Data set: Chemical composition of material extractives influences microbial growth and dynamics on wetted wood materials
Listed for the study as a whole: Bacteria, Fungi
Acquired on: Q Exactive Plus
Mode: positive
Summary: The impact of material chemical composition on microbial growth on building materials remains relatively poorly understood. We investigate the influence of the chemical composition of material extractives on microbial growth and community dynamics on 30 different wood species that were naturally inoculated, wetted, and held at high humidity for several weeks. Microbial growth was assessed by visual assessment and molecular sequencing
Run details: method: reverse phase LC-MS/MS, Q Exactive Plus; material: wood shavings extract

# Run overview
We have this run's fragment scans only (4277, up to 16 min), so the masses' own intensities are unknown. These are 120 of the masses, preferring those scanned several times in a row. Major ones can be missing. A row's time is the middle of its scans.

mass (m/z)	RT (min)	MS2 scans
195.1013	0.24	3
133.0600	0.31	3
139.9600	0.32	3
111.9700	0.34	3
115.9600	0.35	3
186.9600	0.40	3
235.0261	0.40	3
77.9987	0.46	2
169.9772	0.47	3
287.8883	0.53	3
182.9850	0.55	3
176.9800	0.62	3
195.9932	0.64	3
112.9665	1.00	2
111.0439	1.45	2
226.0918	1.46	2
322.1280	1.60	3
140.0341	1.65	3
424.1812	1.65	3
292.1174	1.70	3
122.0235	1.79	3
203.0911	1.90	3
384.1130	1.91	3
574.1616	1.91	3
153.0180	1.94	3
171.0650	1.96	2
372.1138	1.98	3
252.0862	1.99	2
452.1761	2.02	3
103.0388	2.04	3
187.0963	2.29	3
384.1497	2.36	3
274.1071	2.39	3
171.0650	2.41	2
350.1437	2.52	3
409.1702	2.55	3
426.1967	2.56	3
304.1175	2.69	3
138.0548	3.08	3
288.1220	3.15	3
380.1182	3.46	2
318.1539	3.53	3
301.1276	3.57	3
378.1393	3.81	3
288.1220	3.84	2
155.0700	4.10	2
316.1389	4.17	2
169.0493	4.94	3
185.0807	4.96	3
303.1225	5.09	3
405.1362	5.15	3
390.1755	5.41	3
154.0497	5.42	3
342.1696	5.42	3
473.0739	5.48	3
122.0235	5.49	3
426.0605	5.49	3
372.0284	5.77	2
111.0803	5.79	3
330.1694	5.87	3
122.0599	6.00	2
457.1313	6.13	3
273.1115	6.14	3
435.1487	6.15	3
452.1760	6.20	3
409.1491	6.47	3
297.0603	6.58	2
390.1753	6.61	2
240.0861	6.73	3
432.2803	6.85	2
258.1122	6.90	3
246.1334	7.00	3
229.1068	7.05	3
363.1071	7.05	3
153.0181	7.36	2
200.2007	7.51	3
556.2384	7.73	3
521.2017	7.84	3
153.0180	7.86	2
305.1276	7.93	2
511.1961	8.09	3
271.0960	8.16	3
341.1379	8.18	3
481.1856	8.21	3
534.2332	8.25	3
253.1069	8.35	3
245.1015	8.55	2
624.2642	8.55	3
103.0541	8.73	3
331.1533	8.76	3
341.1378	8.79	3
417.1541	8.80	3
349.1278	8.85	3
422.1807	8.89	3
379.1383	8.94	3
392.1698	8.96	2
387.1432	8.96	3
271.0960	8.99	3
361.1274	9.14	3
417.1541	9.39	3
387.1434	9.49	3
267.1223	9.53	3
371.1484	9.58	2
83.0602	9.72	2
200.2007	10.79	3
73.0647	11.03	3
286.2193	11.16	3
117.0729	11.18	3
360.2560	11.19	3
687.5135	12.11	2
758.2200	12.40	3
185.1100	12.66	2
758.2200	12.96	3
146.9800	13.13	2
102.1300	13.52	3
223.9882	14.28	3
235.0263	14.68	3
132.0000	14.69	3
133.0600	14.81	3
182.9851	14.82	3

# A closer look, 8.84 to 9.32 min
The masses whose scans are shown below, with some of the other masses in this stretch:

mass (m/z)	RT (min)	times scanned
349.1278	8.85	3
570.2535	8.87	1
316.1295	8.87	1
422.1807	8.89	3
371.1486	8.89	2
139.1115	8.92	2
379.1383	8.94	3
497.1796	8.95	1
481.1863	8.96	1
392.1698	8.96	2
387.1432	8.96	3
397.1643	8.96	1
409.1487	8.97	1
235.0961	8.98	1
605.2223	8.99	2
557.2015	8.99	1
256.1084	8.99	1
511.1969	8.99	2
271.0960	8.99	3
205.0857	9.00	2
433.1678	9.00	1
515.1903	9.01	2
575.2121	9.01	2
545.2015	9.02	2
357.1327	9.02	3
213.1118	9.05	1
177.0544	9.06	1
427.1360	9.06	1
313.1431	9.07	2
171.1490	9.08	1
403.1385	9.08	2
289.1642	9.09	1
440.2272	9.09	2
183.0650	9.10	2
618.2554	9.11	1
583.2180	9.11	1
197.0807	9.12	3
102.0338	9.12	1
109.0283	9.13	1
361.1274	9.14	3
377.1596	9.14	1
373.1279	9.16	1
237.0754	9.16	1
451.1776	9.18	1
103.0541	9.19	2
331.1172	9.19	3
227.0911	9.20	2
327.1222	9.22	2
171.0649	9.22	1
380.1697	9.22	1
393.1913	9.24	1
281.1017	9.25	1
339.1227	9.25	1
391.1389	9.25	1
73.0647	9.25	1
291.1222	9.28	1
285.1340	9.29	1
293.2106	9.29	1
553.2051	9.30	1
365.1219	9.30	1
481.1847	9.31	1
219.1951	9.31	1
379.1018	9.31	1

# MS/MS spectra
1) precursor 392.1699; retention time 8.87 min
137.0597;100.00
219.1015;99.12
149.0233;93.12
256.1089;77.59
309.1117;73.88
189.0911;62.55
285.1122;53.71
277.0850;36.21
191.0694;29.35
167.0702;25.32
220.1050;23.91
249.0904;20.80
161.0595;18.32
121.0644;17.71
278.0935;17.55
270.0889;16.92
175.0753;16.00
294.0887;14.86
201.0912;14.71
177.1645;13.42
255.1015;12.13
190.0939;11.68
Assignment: Ion C20H26NO7+, likely [M+NH4]+ of C20H22O7; structure open.
Annotated peaks: 121.0644 C8H9O+ | 137.0597 C8H9O2+ | 149.0233 C8H5O3+ | 161.0595 C10H9O2+ | 167.0702 C9H11O3+ | 175.0753 C11H11O2+ | 177.1645 C13H21+ | 189.0911 C12H13O2+ | 191.0694 C11H11O3+ | 201.0912 C13H13O2+ | 219.1015 C13H15O3+ | 249.0904 C17H13O2+ | 255.1015 C16H15O3+ | 256.1089 C16H16O3+• | 270.0889 C16H14O4+• | 277.0850 C18H13O3+ | 278.0935 C18H14O3+• | 285.1122 C17H17O4+ | 294.0887 C18H14O4+• | 309.1117 C19H17O4+

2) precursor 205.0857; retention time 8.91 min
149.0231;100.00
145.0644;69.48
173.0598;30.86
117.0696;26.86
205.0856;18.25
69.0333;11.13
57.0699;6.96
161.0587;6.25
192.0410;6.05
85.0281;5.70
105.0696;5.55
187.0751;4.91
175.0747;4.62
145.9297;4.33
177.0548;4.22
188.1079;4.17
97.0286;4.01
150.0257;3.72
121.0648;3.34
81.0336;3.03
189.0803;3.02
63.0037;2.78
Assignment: Composition C12H13O3+; not identified further.
Annotated peaks: 57.0699 C4H9+ | 69.0333 C4H5O+ | 85.0281 C4H5O2+ | 97.0286 C5H5O2+ | 105.0696 C8H9+ | 117.0696 C9H9+ (C3H4O3 lost) | 145.0644 C10H9O+ (C2H4O2 lost) | 149.0231 C8H5O3+ (C4H8 lost) | 161.0587 C10H9O2+ (C2H4O lost) | 173.0598 C11H9O2+ (CH4O lost) | 175.0747 C11H11O2+ (CH2O lost) | 177.0548 C10H9O3+ (C2H4 lost) | 187.0751 C12H11O2+ (H2O lost) | 205.0856 C12H13O3+ (precursor)

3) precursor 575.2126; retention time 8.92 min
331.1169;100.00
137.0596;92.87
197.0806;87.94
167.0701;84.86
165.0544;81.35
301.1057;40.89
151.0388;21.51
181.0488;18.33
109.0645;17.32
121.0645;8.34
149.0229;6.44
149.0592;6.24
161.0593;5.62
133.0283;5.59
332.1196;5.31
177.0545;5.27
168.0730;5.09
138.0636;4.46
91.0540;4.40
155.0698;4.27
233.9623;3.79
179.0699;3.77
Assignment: Ion C29H35O12+, likely [M+H]+ of C29H34O12; structure open.
Annotated peaks: 91.0540 C7H7+ | 109.0645 C7H9O+ | 121.0645 C8H9O+ | 133.0283 C8H5O2+ | 137.0596 C8H9O2+ | 149.0229 C8H5O3+ | 149.0592 C9H9O2+ | 151.0388 C8H7O3+ | 155.0698 C8H11O3+ | 161.0593 C10H9O2+ | 165.0544 C9H9O3+ | 167.0701 C9H11O3+ | 177.0545 C10H9O3+ | 181.0488 C9H9O4+ | 197.0806 C10H13O4+ | 301.1057 C17H17O5+ | 331.1169 C18H19O6+

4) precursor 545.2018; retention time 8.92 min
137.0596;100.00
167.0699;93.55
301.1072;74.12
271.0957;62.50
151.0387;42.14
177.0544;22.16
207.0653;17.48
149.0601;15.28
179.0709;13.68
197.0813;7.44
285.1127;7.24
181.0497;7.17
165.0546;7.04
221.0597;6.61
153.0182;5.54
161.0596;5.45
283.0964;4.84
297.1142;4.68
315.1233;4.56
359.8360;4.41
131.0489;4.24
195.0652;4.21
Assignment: Ion C28H33O11+, likely [M+H]+ of C28H32O11; structure open.
Annotated peaks: 131.0489 C9H7O+ | 137.0596 C8H9O2+ | 149.0601 C9H9O2+ | 151.0387 C8H7O3+ | 153.0182 C7H5O4+ | 161.0596 C10H9O2+ | 165.0546 C9H9O3+ | 167.0699 C9H11O3+ | 177.0544 C10H9O3+ | 179.0709 C10H11O3+ | 181.0497 C9H9O4+ | 195.0652 C10H11O4+ | 197.0813 C10H13O4+ | 207.0653 C11H11O4+ | 221.0597 C15H9O2+ | 271.0957 C16H15O4+ | 283.0964 C17H15O4+ | 285.1127 C17H17O4+ | 301.1072 C17H17O5+ | 315.1233 C18H19O5+

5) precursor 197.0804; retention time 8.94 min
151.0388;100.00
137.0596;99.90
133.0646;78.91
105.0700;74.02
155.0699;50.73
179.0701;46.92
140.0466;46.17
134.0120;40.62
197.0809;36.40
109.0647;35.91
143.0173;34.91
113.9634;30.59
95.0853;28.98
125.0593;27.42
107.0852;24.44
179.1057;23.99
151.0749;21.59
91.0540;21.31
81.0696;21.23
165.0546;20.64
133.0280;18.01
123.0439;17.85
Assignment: Composition C10H13O4+; not identified further.
Annotated peaks: 81.0696 C6H9+ | 91.0540 C7H7+ | 95.0853 C7H11+ | 105.0700 C8H9+ (C2H4O4 lost) | 107.0852 C8H11+ (C2H2O4 lost) | 109.0647 C7H9O+ (C3H4O3 lost) | 123.0439 C7H7O2+ (C3H6O2 lost) | 125.0593 C7H9O2+ (C3H4O2 lost) | 133.0280 C8H5O2+ | 133.0646 C9H9O+ (CH2O2 + H2O lost) | 137.0596 C8H9O2+ (C2H4O2 lost) | 140.0466 C7H8O3+• | 151.0388 C8H7O3+ (C2H6O lost) | 151.0749 C9H11O2+ (CH2O2 lost) | 155.0699 C8H11O3+ (C2H2O lost) | 165.0546 C9H9O3+ (CH4O lost) | 179.0701 C10H11O3+ (H2O lost) | 197.0809 C10H13O4+ (precursor)

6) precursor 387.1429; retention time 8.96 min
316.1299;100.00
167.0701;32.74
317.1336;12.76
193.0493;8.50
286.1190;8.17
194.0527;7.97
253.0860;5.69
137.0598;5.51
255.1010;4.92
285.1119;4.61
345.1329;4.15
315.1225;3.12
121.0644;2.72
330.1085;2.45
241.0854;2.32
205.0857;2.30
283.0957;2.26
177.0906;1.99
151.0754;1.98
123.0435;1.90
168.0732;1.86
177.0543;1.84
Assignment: Ion formula probably C21H23O7+.
Annotated peaks: 137.0598 C8H9O2+ | 167.0701 C9H11O3+ | 193.0493 C10H9O4+ | 253.0860 C16H13O3+ | 255.1010 C16H15O3+ | 285.1119 C17H17O4+ | 316.1299 C18H20O5+• | 345.1329 C19H21O6+ (C2H2O lost)

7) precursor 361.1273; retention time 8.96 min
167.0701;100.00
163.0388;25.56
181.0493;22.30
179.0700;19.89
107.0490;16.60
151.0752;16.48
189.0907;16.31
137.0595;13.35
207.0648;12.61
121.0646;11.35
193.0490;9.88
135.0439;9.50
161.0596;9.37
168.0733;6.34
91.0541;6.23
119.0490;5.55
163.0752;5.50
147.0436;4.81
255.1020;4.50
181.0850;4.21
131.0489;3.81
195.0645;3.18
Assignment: Composition C19H21O7+; not identified further.
Annotated peaks: 91.0541 C7H7+ | 107.0490 C7H7O+ | 119.0490 C8H7O+ | 121.0646 C8H9O+ | 135.0439 C8H7O2+ | 137.0595 C8H9O2+ | 147.0436 C9H7O2+ | 151.0752 C9H11O2+ | 161.0596 C10H9O2+ | 163.0388 C9H7O3+ | 163.0752 C10H11O2+ | 167.0701 C9H11O3+ | 179.0700 C10H11O3+ | 181.0493 C9H9O4+ | 181.0850 C10H13O3+ | 189.0907 C12H13O2+ | 193.0490 C10H9O4+ | 207.0648 C11H11O4+ | 255.1020 C16H15O3+

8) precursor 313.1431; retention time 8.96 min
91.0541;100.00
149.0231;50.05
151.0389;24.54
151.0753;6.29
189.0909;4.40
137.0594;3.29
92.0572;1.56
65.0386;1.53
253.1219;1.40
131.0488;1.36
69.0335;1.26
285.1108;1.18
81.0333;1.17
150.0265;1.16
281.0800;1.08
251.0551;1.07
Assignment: Composition C19H21O4+; not identified further.
Annotated peaks: 91.0541 C7H7+ | 149.0231 C8H5O3+ | 151.0389 C8H7O3+ | 151.0753 C9H11O2+ | 189.0909 C12H13O2+

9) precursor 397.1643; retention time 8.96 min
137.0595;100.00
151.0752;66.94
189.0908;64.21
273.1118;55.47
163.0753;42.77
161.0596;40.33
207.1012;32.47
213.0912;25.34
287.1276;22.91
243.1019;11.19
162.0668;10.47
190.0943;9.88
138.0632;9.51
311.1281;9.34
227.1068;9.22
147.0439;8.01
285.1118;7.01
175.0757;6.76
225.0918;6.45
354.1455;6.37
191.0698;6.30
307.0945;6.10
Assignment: The ion is best explained as C23H25O6+.
Annotated peaks: 137.0595 C8H9O2+ | 147.0439 C9H7O2+ | 151.0752 C9H11O2+ | 161.0596 C10H9O2+ | 162.0668 C10H10O2+• | 163.0753 C10H11O2+ | 175.0757 C11H11O2+ | 189.0908 C12H13O2+ | 191.0698 C11H11O3+ | 207.1012 C12H15O3+ | 213.0912 C14H13O2+ | 227.1068 C15H15O2+ | 243.1019 C15H15O3+ | 273.1118 C16H17O4+ | 285.1118 C17H17O4+ | 287.1276 C17H19O4+ | 311.1281 C19H19O4+ (C4H6O2 lost)

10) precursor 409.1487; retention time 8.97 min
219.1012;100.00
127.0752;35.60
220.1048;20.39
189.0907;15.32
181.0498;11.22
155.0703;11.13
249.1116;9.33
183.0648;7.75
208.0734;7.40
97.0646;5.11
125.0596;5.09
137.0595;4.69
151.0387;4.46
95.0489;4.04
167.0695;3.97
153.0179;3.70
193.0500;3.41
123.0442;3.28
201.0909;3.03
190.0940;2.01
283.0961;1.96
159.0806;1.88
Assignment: Ion C20H25O9+, likely [M+H]+ of C20H24O9; structure open.
Annotated peaks: 95.0489 C6H7O+ | 97.0646 C6H9O+ | 125.0596 C7H9O2+ | 127.0752 C7H11O2+ | 137.0595 C8H9O2+ | 151.0387 C8H7O3+ | 155.0703 C8H11O3+ | 181.0498 C9H9O4+ | 183.0648 C9H11O4+ | 189.0907 C12H13O2+ | 219.1012 C13H15O3+ | 249.1116 C14H17O4+

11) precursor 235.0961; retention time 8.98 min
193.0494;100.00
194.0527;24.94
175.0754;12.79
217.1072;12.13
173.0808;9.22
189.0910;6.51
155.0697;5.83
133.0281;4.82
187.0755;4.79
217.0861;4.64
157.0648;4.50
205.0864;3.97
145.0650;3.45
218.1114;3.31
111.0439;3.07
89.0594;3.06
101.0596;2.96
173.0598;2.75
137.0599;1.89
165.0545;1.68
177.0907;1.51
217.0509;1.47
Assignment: Composition C13H15O4+; not identified further. May be an in-source fragment.
Annotated peaks: 133.0281 C8H5O2+ | 155.0697 C8H11O3+ (C5H4O lost) | 157.0648 C11H9O+ (C2H6O3 lost) | 175.0754 C11H11O2+ (C2H4O2 lost) | 187.0755 C12H11O2+ (CH4O2 lost) | 189.0910 C12H13O2+ (CH2O2 lost) | 193.0494 C10H9O4+ (C3H6 lost) | 217.0861 C13H13O3+ (H2O lost)

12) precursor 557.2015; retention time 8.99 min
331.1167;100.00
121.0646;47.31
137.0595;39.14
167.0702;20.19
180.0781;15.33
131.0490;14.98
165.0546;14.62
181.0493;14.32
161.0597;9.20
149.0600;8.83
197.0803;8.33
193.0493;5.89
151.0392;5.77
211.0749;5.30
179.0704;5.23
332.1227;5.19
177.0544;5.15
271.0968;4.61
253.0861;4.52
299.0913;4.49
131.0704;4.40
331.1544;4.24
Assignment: Elutes with scan 3, and the two masses fit one molecule, C29H34O12, as [M+H]+ there and [M+H-H2O]+ here. The ion is then C29H33O11+.
Annotated peaks: 121.0646 C8H9O+ | 131.0490 C9H7O+ | 131.0704 C6H11O3+ | 137.0595 C8H9O2+ | 149.0600 C9H9O2+ | 151.0392 C8H7O3+ | 161.0597 C10H9O2+ | 165.0546 C9H9O3+ | 167.0702 C9H11O3+ | 177.0544 C10H9O3+ | 179.0704 C10H11O3+ | 180.0781 C10H12O3+• | 181.0493 C9H9O4+ | 193.0493 C10H9O4+ | 197.0803 C10H13O4+ | 211.0749 C14H11O2+ | 253.0861 C16H13O3+ | 271.0968 C16H15O4+ | 299.0913 C17H15O5+ | 331.1167 C18H19O6+ | 331.1544 C19H23O5+

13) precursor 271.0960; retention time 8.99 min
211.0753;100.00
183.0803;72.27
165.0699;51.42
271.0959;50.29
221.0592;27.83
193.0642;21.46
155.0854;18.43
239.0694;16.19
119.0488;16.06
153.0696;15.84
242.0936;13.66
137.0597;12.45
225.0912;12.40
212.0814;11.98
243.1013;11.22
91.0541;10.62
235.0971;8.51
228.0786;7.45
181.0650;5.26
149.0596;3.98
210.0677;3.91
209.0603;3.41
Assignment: Composition C16H15O4+; not identified further. Class: Stilbenes.
Annotated peaks: 91.0541 C7H7+ | 119.0488 C8H7O+ | 137.0597 C8H9O2+ | 153.0696 C12H9+ | 155.0854 C12H11+ | 165.0699 C13H9+ | 181.0650 C13H9O+ (C3H6O3 lost) | 183.0803 C13H11O+ (C3H4O3 lost) | 193.0642 C14H9O+ (C2H6O3 lost) | 211.0753 C14H11O2+ (C2H4O2 lost) | 221.0592 C15H9O2+ | 225.0912 C15H13O2+ (CH2O2 lost) | 239.0694 C15H11O3+ (CH4O lost) | 242.0936 C15H14O3+• | 243.1013 C15H15O3+ (CO lost) | 271.0959 C16H15O4+ (precursor)

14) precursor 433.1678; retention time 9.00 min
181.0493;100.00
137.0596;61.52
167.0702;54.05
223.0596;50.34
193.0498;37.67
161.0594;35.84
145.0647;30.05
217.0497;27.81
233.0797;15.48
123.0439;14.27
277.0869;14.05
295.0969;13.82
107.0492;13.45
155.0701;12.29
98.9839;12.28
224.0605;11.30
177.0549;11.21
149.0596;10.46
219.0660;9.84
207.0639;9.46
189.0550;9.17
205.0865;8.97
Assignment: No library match. Formula: undetermined. By mass alone: 155.0701 C8H11O3+, 123.0439 C7H7O2+, 107.0492 C7H7O+.

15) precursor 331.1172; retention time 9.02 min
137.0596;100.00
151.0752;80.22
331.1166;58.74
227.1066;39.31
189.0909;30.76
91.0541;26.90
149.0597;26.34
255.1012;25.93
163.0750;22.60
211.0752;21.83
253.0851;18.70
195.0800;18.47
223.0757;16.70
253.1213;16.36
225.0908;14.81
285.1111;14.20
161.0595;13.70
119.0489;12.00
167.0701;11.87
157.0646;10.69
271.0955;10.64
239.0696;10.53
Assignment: Ion formula probably C18H19O6+.
Annotated peaks: 91.0541 C7H7+ | 119.0489 C8H7O+ | 137.0596 C8H9O2+ | 149.0597 C9H9O2+ | 151.0752 C9H11O2+ | 157.0646 C11H9O+ | 161.0595 C10H9O2+ | 163.0750 C10H11O2+ | 167.0701 C9H11O3+ | 189.0909 C12H13O2+ | 195.0800 C14H11O+ | 211.0752 C14H11O2+ | 223.0757 C15H11O2+ | 225.0908 C15H13O2+ | 227.1066 C15H15O2+ | 239.0696 C15H11O3+ (C3H8O3 lost) | 253.0851 C16H13O3+ (C2H6O3 lost) | 253.1213 C17H17O2+ (CH2O4 lost) | 255.1012 C16H15O3+ (C2H4O3 lost) | 271.0955 C16H15O4+ (C2H4O2 lost) | 285.1111 C17H17O4+ (CH2O2 lost) | 331.1166 C18H19O6+ (precursor)

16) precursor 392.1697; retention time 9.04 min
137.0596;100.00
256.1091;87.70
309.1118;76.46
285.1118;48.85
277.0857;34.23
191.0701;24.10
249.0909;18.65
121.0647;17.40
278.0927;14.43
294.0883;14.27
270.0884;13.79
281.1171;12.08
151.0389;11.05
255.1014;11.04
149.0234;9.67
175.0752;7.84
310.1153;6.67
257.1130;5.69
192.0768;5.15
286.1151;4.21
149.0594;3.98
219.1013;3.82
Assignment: Ion C20H26NO7+, likely [M+NH4]+ of C20H22O7; structure open.
Annotated peaks: 121.0647 C8H9O+ | 137.0596 C8H9O2+ | 149.0234 C8H5O3+ | 151.0389 C8H7O3+ | 175.0752 C11H11O2+ | 191.0701 C11H11O3+ | 249.0909 C17H13O2+ | 255.1014 C16H15O3+ | 256.1091 C16H16O3+• | 270.0884 C16H14O4+• | 277.0857 C18H13O3+ | 278.0927 C18H14O3+• | 281.1171 C18H17O3+ | 285.1118 C17H17O4+ | 294.0883 C18H14O4+• | 309.1118 C19H17O4+

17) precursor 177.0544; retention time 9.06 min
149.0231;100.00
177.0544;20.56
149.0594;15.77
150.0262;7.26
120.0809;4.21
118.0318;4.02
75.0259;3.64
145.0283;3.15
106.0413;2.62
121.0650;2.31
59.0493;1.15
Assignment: Composition C10H9O3+; not identified further.
Annotated peaks: 149.0231 C8H5O3+ (C2H4 lost) | 149.0594 C9H9O2+ (CO lost) | 177.0544 C10H9O3+ (precursor)

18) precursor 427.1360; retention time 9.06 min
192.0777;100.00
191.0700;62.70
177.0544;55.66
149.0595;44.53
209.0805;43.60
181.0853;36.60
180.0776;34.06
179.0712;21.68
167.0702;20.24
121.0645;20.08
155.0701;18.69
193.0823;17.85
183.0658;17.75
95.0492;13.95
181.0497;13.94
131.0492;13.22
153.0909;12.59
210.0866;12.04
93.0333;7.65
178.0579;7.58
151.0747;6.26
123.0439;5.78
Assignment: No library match. Formula: undetermined. By mass alone: 167.0702 C9H11O3+, 155.0701 C8H11O3+, 153.0909 C9H13O2+, 123.0439 C7H7O2+, 121.0645 C8H9O+, 95.0492 C6H7O+, 93.0333 C6H5O+.

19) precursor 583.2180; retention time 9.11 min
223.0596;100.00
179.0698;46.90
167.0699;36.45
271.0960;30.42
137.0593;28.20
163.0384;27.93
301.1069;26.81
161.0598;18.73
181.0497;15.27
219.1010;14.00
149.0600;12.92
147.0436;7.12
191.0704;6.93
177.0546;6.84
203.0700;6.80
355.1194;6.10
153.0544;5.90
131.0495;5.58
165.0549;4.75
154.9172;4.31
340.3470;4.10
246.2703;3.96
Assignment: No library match. Tentative formulas, best first: C31H35O11+, score 0.49. By mass alone: 153.0544 C8H9O3+.

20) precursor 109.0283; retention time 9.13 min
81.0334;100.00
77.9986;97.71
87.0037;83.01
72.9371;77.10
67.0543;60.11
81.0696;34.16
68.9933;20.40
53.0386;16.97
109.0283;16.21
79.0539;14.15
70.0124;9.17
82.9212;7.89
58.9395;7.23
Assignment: Composition C6H5O2+; not identified further. Much of the strong signal is not assigned to this ion.

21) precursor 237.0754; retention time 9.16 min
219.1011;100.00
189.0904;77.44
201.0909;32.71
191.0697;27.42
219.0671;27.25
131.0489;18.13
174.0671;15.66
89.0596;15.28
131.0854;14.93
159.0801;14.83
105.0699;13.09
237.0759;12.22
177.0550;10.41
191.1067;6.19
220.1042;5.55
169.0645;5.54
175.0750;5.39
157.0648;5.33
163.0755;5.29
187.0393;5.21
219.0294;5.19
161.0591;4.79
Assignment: Ion formula probably C12H13O5+.

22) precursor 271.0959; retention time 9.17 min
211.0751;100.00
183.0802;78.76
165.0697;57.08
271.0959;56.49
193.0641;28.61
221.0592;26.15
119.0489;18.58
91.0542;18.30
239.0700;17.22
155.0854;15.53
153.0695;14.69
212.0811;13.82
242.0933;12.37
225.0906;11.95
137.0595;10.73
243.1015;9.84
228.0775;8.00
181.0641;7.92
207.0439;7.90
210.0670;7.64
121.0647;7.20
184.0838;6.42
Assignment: Composition C16H15O4+; not identified further. Class: Stilbenes.
Annotated peaks: 91.0542 C7H7+ | 119.0489 C8H7O+ | 121.0647 C8H9O+ | 137.0595 C8H9O2+ | 153.0695 C12H9+ | 155.0854 C12H11+ | 165.0697 C13H9+ | 181.0641 C13H9O+ (C3H6O3 lost) | 183.0802 C13H11O+ (C3H4O3 lost) | 193.0641 C14H9O+ (C2H6O3 lost) | 211.0751 C14H11O2+ (C2H4O2 lost) | 221.0592 C15H9O2+ | 225.0906 C15H13O2+ (CH2O2 lost) | 239.0700 C15H11O3+ (CH4O lost) | 242.0933 C15H14O3+• | 243.1015 C15H15O3+ (CO lost) | 271.0959 C16H15O4+ (precursor)

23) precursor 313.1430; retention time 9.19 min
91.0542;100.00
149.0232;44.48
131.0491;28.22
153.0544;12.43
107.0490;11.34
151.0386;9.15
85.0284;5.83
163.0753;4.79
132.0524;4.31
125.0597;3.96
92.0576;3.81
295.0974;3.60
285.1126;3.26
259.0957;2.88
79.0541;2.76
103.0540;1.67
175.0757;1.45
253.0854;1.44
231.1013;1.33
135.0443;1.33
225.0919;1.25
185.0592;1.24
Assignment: Composition C19H21O4+; not identified further. Class: Benzene and substituted derivatives.
Annotated peaks: 85.0284 C4H5O2+ | 91.0542 C7H7+ | 107.0490 C7H7O+ | 131.0491 C9H7O+ | 149.0232 C8H5O3+ | 151.0386 C8H7O3+ | 153.0544 C8H9O3+ | 163.0753 C10H11O2+

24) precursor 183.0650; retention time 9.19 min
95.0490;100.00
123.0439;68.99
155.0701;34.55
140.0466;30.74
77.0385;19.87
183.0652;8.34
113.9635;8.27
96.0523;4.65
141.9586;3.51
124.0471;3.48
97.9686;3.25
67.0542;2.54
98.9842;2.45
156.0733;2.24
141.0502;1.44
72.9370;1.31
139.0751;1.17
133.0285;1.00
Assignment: C9H10O4, seen as [M+H]+. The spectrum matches Syringaldehyde, COc1cc(C=O)cc(OC)c1O (MSI level 2). Isomers are not excluded. (Phenols).
Annotated peaks: 67.0542 C5H7+ | 77.0385 C6H5+ phenyl | 95.0490 C6H7O+ (C3H4O3 lost) | 123.0439 C7H7O2+ (C2H4O2 lost) | 140.0466 C7H8O3+• | 155.0701 C8H11O3+ (CO lost) | 183.0652 C9H11O4+ (precursor)

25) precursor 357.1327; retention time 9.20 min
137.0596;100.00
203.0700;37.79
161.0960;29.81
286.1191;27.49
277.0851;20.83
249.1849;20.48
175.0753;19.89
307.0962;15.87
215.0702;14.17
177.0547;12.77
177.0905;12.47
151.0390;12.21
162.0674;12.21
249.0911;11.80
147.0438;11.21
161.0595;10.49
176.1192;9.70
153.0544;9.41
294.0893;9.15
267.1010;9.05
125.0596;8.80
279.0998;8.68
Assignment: Composition C20H21O6+; not identified further.
Annotated peaks: 125.0596 C7H9O2+ | 137.0596 C8H9O2+ | 147.0438 C9H7O2+ | 151.0390 C8H7O3+ | 153.0544 C8H9O3+ | 161.0595 C10H9O2+ | 161.0960 C11H13O+ | 162.0674 C10H10O2+• | 175.0753 C11H11O2+ | 177.0547 C10H9O3+ | 177.0905 C11H13O2+ | 203.0700 C12H11O3+ | 215.0702 C13H11O3+ | 249.0911 C17H13O2+ | 267.1010 C17H15O3+ (C3H6O3 lost) | 277.0851 C18H13O3+ | 286.1191 C17H18O4+• | 307.0962 C19H15O4+

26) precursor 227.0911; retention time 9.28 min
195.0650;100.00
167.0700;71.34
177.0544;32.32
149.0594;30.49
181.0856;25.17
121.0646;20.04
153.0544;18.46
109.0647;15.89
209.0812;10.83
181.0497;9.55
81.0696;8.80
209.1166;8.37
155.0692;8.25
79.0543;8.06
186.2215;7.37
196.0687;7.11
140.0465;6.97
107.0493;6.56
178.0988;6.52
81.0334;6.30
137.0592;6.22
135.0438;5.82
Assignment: Ion C11H15O5+, likely [M+H]+ of C11H14O5; structure open.
Annotated peaks: 79.0543 C6H7+ | 81.0334 C5H5O+ | 81.0696 C6H9+ | 107.0493 C7H7O+ | 109.0647 C7H9O+ | 121.0646 C8H9O+ | 135.0438 C8H7O2+ (C3H8O3 lost) | 137.0592 C8H9O2+ (C3H6O3 lost) | 149.0594 C9H9O2+ (C2H6O3 lost) | 153.0544 C8H9O3+ (C3H6O2 lost) | 155.0692 C8H11O3+ (C3H4O2 lost) | 167.0700 C9H11O3+ (C2H4O2 lost) | 177.0544 C10H9O3+ | 181.0497 C9H9O4+ (C2H6O lost) | 181.0856 C10H13O3+ (CH2O2 lost) | 195.0650 C10H11O4+ (CH4O lost) | 209.0812 C11H13O4+ (H2O lost)

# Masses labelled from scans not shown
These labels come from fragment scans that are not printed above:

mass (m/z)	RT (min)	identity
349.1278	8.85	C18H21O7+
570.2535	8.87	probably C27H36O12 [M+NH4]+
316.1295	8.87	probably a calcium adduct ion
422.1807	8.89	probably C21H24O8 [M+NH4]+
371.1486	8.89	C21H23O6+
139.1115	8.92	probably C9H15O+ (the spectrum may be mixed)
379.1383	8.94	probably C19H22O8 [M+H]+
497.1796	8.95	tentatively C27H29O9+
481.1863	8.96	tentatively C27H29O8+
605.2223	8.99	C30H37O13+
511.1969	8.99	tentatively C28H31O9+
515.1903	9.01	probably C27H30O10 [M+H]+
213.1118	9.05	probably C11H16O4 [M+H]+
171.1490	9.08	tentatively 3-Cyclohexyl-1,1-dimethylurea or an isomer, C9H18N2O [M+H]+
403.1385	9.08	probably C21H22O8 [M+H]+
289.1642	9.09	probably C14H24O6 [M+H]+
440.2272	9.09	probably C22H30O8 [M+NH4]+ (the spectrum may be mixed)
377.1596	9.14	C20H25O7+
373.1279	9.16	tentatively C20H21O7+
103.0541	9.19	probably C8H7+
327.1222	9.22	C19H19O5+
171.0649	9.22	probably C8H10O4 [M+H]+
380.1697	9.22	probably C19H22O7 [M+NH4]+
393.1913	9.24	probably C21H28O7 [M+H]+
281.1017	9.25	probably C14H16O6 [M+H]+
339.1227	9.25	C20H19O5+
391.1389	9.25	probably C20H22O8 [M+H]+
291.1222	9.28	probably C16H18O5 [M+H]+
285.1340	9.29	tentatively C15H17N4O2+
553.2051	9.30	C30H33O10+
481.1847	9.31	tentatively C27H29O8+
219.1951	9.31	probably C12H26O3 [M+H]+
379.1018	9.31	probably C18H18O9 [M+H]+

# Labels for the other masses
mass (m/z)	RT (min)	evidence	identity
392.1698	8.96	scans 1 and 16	probably C20H22O7 [M+NH4]+
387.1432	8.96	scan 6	tentatively C21H23O7+
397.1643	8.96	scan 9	C23H25O6+
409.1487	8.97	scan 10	probably C20H24O9 [M+H]+
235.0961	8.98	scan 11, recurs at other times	C13H15O4+ (perhaps background, or a peak's tail)
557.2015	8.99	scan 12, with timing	probably [M+H-H2O]+ of the molecule that gives 575.2121 (C29H34O12)
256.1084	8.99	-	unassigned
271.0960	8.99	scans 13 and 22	C16H15O4+
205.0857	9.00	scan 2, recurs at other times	C12H13O3+ (perhaps background, or a peak's tail)
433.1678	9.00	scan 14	unassigned
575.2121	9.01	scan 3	probably C29H34O12 [M+H]+
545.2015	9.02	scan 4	probably C28H32O11 [M+H]+
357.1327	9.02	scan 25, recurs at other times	C20H21O6+ (perhaps background, or a peak's tail)
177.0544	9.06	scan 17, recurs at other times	C10H9O3+ (perhaps background, or a peak's tail)
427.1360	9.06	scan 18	unassigned
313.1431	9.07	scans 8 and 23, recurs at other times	C19H21O4+ (perhaps background, or a peak's tail)
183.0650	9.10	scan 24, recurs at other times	putatively Syringaldehyde, C9H10O4 [M+H]+ (perhaps background, or a peak's tail)
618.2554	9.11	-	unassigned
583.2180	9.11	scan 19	unassigned
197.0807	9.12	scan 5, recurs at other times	C10H13O4+ (perhaps background, or a peak's tail)
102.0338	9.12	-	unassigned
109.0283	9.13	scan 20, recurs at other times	probably C6H5O2+ (the spectrum may be mixed) (perhaps background, or a peak's tail)
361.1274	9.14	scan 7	C19H21O7+
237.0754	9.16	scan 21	tentatively C12H13O5+
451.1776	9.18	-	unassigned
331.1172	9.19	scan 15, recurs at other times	tentatively C18H19O6+ (perhaps background, or a peak's tail)
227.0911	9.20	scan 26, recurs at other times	probably C11H14O5 [M+H]+ (perhaps background, or a peak's tail)
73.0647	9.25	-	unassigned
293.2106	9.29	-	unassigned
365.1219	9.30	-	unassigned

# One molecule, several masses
- At 9.01 min, 2 masses probably come from one molecule, C29H34O12: 575.2121 [M+H]+ and 557.2015 [M+H-H2O]+.